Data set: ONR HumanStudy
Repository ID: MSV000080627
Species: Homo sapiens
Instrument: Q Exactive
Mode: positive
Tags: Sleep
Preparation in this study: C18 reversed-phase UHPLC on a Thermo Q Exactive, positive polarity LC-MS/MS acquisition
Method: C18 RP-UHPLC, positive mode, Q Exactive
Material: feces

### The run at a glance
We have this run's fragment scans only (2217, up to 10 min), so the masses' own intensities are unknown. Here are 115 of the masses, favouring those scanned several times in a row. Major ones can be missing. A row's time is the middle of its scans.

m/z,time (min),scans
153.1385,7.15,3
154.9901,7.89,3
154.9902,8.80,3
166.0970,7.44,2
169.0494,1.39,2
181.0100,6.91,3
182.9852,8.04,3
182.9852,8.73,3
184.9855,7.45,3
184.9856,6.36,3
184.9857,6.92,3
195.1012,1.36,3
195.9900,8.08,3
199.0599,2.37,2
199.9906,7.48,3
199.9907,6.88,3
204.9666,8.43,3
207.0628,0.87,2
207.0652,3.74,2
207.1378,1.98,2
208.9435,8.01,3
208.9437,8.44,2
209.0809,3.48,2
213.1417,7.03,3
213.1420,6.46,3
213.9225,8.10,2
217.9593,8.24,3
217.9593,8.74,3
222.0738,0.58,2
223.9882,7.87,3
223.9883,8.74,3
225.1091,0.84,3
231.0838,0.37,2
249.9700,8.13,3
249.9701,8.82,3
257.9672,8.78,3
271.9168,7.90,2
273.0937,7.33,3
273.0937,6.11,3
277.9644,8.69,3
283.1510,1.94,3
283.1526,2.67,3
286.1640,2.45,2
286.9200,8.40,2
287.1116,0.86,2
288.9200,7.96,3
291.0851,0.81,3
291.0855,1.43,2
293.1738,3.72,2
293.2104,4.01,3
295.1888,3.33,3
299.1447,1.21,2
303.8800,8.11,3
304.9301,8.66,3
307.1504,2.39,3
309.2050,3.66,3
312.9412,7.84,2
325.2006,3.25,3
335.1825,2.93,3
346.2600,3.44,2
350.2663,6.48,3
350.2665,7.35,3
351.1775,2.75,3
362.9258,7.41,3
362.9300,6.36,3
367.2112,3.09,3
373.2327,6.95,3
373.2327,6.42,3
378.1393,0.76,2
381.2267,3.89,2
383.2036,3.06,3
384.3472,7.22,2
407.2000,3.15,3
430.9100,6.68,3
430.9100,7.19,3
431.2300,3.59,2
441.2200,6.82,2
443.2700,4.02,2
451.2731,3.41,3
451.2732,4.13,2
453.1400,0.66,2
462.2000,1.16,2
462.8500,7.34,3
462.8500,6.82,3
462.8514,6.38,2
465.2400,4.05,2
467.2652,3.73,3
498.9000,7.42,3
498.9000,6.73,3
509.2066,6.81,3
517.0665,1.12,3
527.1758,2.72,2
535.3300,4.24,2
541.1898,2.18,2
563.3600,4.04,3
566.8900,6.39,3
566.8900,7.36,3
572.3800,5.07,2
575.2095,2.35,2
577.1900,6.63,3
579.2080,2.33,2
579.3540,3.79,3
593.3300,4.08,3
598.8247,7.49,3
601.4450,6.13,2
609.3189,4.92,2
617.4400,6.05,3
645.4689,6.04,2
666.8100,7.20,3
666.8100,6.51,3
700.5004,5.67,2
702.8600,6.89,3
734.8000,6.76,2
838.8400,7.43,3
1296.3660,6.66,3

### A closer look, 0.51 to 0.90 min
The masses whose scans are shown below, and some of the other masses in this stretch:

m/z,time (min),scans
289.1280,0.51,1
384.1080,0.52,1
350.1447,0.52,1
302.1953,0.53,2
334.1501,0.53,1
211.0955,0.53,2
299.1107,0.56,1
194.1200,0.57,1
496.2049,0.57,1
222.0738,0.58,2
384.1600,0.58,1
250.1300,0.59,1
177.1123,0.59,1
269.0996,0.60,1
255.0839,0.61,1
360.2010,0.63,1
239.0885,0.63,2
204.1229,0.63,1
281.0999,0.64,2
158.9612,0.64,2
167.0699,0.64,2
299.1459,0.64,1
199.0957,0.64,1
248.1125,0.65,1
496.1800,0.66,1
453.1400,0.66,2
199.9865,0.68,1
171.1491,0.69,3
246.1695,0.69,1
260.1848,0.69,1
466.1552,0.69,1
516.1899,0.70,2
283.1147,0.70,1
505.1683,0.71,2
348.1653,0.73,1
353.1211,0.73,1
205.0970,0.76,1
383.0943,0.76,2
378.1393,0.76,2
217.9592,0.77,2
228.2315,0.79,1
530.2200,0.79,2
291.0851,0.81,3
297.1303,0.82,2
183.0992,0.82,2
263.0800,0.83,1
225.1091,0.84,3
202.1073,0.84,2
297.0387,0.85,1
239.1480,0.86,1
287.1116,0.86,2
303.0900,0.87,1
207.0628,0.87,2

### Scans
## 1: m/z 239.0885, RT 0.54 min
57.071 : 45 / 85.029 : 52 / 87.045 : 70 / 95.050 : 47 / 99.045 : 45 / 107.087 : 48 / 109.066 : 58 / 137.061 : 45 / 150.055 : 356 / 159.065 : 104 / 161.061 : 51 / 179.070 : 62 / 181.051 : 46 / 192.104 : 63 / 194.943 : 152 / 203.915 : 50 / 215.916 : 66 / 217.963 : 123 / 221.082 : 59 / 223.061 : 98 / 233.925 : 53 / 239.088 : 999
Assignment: Ion formula probably C10H16NaO5+. A better scan would help confirm this.

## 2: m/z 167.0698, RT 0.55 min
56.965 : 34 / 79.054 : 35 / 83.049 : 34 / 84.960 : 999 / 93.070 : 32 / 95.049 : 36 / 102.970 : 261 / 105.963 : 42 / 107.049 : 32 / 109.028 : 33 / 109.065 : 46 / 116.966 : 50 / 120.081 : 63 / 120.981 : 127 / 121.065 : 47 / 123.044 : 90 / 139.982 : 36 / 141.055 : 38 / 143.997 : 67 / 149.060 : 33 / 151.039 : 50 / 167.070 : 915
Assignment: Ion C9H11O3+, likely [M+H]+ of C9H10O3; structure open. Much of the strong signal is not assigned to this ion.

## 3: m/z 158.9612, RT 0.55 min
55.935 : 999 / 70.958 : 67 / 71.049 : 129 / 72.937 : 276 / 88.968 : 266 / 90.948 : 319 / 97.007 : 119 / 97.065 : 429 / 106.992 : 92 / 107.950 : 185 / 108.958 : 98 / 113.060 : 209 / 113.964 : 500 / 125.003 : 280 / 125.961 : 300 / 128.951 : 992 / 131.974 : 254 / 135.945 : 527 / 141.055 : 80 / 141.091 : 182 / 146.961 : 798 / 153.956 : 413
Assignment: Reads as inorganic or metal-containing ion.

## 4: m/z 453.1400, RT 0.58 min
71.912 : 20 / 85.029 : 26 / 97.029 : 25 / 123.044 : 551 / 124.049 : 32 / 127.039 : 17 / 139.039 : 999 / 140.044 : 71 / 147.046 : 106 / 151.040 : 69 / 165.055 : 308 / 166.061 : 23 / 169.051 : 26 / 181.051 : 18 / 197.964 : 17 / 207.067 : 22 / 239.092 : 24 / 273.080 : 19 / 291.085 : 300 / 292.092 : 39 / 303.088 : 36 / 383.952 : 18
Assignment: [M+H]+ of C21H24O11; a weak lead is Catechin 7-O-glucopyranoside, OCC1OC(Oc2cc(O)c3c(c2)OC(c2ccc(O)c(O)c2)C(O)C3)C(O)C(O)C1O or something close to it.
Assigned peaks:
  291.085 C15H15O6+ (loss of C6H10O5)
  165.055 C9H9O3+
  151.040 C8H7O3+
  139.039 C7H7O3+
  123.044 C7H7O2+

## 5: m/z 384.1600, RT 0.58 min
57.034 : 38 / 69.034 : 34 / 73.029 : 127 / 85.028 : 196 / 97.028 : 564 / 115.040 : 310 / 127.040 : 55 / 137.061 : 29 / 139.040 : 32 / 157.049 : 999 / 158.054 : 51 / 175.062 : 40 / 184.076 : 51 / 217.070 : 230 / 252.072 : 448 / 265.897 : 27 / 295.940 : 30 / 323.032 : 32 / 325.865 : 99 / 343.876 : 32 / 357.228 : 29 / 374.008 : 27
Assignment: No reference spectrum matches. No confident formula. Small ions: 85.028 C4H5O2+, 73.029 C3H5O2+.

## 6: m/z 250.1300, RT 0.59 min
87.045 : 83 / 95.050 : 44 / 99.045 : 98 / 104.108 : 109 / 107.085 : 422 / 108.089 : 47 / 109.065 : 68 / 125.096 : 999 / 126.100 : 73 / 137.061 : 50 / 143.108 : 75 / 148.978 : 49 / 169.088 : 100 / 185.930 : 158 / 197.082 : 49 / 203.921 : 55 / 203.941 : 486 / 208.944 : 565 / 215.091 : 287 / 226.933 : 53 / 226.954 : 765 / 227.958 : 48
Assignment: Ion formula probably C10H20NO6+. Another ion of the same compound would help confirm this. Much of the strong signal is not assigned to this ion.

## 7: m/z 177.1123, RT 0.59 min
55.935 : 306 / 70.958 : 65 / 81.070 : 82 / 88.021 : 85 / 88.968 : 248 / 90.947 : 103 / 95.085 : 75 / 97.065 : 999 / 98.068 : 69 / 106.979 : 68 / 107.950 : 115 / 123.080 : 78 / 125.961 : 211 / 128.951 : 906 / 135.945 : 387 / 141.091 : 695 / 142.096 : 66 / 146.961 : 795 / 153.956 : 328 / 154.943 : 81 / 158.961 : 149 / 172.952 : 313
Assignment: Ion C8H17O4+, likely [M+H]+ of C8H16O4; structure open. Much of the strong signal is not assigned to this ion.

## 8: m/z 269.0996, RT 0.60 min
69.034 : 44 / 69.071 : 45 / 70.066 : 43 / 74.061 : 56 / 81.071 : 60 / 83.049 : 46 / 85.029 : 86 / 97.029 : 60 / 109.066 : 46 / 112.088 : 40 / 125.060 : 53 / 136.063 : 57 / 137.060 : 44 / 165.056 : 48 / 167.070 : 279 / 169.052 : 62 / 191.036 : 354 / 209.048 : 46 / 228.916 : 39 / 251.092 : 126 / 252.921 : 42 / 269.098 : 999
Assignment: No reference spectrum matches. No confident formula. Small ions: 109.066 C7H9O+, 85.029 C4H5O2+, 81.071 C6H9+, 74.061 C3H8NO+, 70.066 C4H8N+, 69.071 C5H9+.

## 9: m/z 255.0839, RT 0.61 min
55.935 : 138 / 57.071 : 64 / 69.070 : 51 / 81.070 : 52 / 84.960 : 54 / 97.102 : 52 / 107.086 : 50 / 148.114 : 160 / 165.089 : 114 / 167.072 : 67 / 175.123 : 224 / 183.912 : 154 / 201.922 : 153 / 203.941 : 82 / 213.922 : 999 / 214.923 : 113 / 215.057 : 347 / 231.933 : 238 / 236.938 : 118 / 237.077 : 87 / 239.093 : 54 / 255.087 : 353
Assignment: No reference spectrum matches. No confident formula. Small ions: 97.102 C7H13+, 81.070 C6H9+, 69.070 C5H9+, 57.071 C4H9+.

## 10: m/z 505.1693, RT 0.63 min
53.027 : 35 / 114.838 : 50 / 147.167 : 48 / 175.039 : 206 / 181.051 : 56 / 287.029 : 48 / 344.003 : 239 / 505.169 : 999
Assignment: Ion formula probably C23H30NaO11+. A better scan would help confirm this.

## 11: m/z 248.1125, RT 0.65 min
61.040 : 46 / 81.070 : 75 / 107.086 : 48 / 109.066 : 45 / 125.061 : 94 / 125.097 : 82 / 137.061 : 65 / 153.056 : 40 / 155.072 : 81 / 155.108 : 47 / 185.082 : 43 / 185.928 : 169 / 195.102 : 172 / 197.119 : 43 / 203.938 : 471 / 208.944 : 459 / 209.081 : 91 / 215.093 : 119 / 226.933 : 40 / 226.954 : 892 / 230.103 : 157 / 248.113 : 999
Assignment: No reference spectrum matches. No confident formula. Precursor loses H2O to 230.103. Small ions: 109.066 C7H9O+, 107.086 C8H11+, 81.070 C6H9+.

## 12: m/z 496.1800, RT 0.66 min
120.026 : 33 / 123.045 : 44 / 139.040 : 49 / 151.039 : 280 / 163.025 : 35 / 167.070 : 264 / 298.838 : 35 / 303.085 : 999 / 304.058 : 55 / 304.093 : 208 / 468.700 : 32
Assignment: Ion formula C23H30NO11+; adduct and structure open.
Assigned peaks:
  303.085 C16H15O6+ (loss of C7H15NO5)
  167.070 C9H11O3+
  151.039 C8H7O3+
  139.040 C7H7O3+
  123.045 C7H7O2+

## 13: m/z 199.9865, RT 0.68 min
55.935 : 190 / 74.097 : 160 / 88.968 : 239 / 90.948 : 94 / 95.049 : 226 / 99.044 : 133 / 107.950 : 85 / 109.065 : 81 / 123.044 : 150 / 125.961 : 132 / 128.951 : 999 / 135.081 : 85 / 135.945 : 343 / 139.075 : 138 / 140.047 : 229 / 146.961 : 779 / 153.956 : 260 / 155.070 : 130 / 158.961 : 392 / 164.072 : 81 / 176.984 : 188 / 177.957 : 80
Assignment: Reads as inorganic or metal-containing ion.

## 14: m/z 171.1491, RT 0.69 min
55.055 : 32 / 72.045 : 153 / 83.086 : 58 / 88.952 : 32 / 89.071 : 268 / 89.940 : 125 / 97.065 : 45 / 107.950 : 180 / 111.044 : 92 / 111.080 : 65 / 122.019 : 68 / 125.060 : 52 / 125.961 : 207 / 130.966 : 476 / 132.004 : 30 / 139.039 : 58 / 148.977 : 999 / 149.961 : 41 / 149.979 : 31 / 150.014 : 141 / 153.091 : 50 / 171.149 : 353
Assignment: Ion formula probably C9H19N2O+. Much of the strong signal is not assigned to this ion.

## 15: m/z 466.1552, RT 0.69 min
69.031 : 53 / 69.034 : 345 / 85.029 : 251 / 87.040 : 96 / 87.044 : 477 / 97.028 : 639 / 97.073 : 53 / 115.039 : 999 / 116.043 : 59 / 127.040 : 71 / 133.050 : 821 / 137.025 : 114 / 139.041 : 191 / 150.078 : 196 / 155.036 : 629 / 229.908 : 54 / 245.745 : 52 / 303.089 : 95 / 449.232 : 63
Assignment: Ion formula C18H28NO13+; adduct and structure open.
Assigned peaks:
  303.089 C16H15O6+
  137.025 C7H5O3+
  133.050 C5H9O4+
  127.040 C6H7O3+
  115.039 C5H7O3+
  97.028 C5H5O2+
  87.044 C4H7O2+
  85.029 C4H5O2+
  69.034 C4H5O+

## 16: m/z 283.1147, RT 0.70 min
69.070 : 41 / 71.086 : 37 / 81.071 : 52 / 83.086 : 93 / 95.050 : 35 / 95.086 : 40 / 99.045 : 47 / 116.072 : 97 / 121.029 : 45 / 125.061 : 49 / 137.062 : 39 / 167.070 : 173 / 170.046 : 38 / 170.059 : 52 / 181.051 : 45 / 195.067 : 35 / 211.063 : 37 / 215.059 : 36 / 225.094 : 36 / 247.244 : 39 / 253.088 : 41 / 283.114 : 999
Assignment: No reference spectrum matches. No confident formula. Small ions: 116.072 C5H10NO2+, 95.086 C7H11+, 83.086 C6H11+, 81.071 C6H9+, 71.086 C5H11+, 69.070 C5H9+.

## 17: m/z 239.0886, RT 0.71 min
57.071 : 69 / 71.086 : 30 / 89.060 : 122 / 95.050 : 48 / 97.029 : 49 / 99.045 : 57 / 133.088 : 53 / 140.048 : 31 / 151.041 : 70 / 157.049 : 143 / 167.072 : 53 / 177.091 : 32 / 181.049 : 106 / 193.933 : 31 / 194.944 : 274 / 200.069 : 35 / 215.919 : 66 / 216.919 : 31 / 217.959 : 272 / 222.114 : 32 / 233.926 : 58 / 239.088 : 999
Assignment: Ion formula probably C10H16NaO5+. A better scan would help confirm this.

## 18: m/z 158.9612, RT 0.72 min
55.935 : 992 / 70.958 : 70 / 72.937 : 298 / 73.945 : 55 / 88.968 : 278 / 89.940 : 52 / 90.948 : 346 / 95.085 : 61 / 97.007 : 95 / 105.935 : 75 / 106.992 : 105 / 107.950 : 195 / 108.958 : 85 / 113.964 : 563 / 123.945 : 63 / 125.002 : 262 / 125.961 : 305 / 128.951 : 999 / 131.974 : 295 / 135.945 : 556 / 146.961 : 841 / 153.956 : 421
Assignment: Reads as inorganic or metal-containing ion.

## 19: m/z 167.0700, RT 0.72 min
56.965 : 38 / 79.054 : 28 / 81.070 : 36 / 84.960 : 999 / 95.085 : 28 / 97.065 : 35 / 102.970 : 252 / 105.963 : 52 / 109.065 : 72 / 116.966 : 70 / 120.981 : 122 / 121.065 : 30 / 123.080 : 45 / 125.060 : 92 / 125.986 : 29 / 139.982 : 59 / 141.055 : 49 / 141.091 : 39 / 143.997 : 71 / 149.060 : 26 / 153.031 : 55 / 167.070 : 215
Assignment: Ion formula C9H11O3+; adduct and structure open. Much of the strong signal is not assigned to this ion.

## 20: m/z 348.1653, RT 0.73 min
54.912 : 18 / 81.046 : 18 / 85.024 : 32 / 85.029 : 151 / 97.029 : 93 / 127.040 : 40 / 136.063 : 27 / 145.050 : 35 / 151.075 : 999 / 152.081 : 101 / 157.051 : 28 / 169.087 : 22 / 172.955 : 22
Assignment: [M+NH4]+ of C15H22O8; probably COc1cc(CCO)ccc1OC1OC(CO)C(O)C(O)C1O or a near isomer.
Possible structures for C15H22O8 [M+NH4]+ (probability):
  COc1cc(CCO)ccc1OC1OC(CO)C(O)C(O)C1O, p=0.12
  COc1cc(CCOC2OC(CO)C(O)C(O)C2O)ccc1O, p=0.08
  COc1ccc(CCO)cc1OC1OC(CO)C(O)C(O)C1O (in silico), p=0.03
  none of these, p=0.77
Assigned peaks:
  151.075 C9H11O2+ (loss of C6H15NO6)
  97.029 C5H5O2+
  85.029 C4H5O2+

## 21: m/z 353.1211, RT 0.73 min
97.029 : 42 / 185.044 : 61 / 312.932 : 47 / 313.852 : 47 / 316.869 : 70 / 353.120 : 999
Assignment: Appears at about the same time as scan 20, and together they fit one molecule, C15H22O8, as [M+NH4]+ there and [M+Na]+ here. That would make the ion C15H22NaO8+.

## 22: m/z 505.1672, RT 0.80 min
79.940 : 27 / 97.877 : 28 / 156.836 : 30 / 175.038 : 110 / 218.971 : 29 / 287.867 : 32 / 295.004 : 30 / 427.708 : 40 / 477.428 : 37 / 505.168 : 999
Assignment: Ion formula C23H30NaO11+; adduct and structure open. A better scan would help confirm this.

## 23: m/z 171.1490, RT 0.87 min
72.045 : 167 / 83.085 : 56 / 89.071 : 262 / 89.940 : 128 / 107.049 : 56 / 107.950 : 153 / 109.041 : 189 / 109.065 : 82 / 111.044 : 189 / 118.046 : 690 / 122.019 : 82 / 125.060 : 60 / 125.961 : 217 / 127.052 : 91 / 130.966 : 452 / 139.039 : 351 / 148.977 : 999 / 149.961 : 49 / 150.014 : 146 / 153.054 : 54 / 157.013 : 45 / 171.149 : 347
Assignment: Ion formula probably C9H19N2O+. A better scan would help confirm this. Much of the strong signal is not assigned to this ion.

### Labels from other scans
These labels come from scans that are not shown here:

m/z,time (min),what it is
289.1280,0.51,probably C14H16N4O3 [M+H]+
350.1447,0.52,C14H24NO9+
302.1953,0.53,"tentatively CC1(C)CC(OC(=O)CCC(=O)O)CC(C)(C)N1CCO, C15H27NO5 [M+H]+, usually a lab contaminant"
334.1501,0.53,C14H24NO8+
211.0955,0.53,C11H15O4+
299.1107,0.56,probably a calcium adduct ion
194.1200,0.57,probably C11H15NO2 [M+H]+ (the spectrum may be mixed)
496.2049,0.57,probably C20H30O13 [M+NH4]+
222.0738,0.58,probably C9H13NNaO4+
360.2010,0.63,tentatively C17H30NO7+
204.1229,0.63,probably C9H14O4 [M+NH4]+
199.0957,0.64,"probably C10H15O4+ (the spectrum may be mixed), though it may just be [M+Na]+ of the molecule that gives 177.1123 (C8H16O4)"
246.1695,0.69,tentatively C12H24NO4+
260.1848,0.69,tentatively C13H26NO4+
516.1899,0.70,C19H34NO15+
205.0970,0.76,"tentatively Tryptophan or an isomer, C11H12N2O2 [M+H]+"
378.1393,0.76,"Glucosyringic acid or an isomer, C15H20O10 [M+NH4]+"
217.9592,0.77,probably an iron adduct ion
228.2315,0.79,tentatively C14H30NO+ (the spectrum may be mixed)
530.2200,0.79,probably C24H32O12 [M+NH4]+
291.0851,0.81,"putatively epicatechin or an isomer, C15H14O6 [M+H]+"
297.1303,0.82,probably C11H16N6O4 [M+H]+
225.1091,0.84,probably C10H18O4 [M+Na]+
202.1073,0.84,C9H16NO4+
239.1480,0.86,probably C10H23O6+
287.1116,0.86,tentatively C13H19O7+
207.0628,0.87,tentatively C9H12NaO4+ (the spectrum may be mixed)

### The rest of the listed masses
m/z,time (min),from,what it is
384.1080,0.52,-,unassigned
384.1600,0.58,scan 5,unassigned
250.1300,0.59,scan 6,tentatively C10H20NO6+ (the spectrum may be mixed)
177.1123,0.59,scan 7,probably C8H16O4 [M+H]+ (the spectrum may be mixed)
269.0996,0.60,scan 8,unassigned
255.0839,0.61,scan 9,unassigned
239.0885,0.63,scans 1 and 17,tentatively C10H16NaO5+
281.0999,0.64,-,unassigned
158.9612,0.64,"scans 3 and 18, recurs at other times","probably an inorganic or metal-containing ion (perhaps background, or a peak's tail)"
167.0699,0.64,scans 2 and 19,probably C9H10O3 [M+H]+ (the spectrum may be mixed)
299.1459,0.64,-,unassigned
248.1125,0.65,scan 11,unassigned
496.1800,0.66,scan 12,C23H30NO11+
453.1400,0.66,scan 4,"tentatively Catechin 7-O-glucopyranoside or an isomer, C21H24O11 [M+H]+"
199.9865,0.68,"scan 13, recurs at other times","probably an inorganic or metal-containing ion (perhaps background, or a peak's tail)"
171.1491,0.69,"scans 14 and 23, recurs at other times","tentatively C9H19N2O+ (the spectrum may be mixed) (perhaps background, or a peak's tail)"
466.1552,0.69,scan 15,C18H28NO13+
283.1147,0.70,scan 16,unassigned
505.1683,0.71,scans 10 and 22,tentatively C23H30NaO11+
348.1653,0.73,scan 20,"likely COc1cc(CCO)ccc1OC1OC(CO)C(O)C(O)C1O or an isomer, C15H22O8 [M+NH4]+"
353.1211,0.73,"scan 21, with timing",probably [M+Na]+ of the molecule that gives 348.1653 (likely COc1cc(CCO)ccc1OC1OC(CO)C(O)C(O)C1O or an isomer)
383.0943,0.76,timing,probably [M+Na]+ of the molecule that gives 378.1393 (Glucosyringic acid or an isomer)
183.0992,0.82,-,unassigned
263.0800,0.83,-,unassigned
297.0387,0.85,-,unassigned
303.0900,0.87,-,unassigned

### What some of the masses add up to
- At 0.73 min, 2 masses probably come from one molecule, likely COc1cc(CCO)ccc1OC1OC(CO)C(O)C(O)C1O or an isomer (C15H22O8): 348.1653 [M+NH4]+ and 353.1211 [M+Na]+.
- At 0.76 min, 2 masses probably come from one molecule, Glucosyringic acid or an isomer (C15H20O10): 378.1393 [M+NH4]+ and 383.0943 [M+Na]+.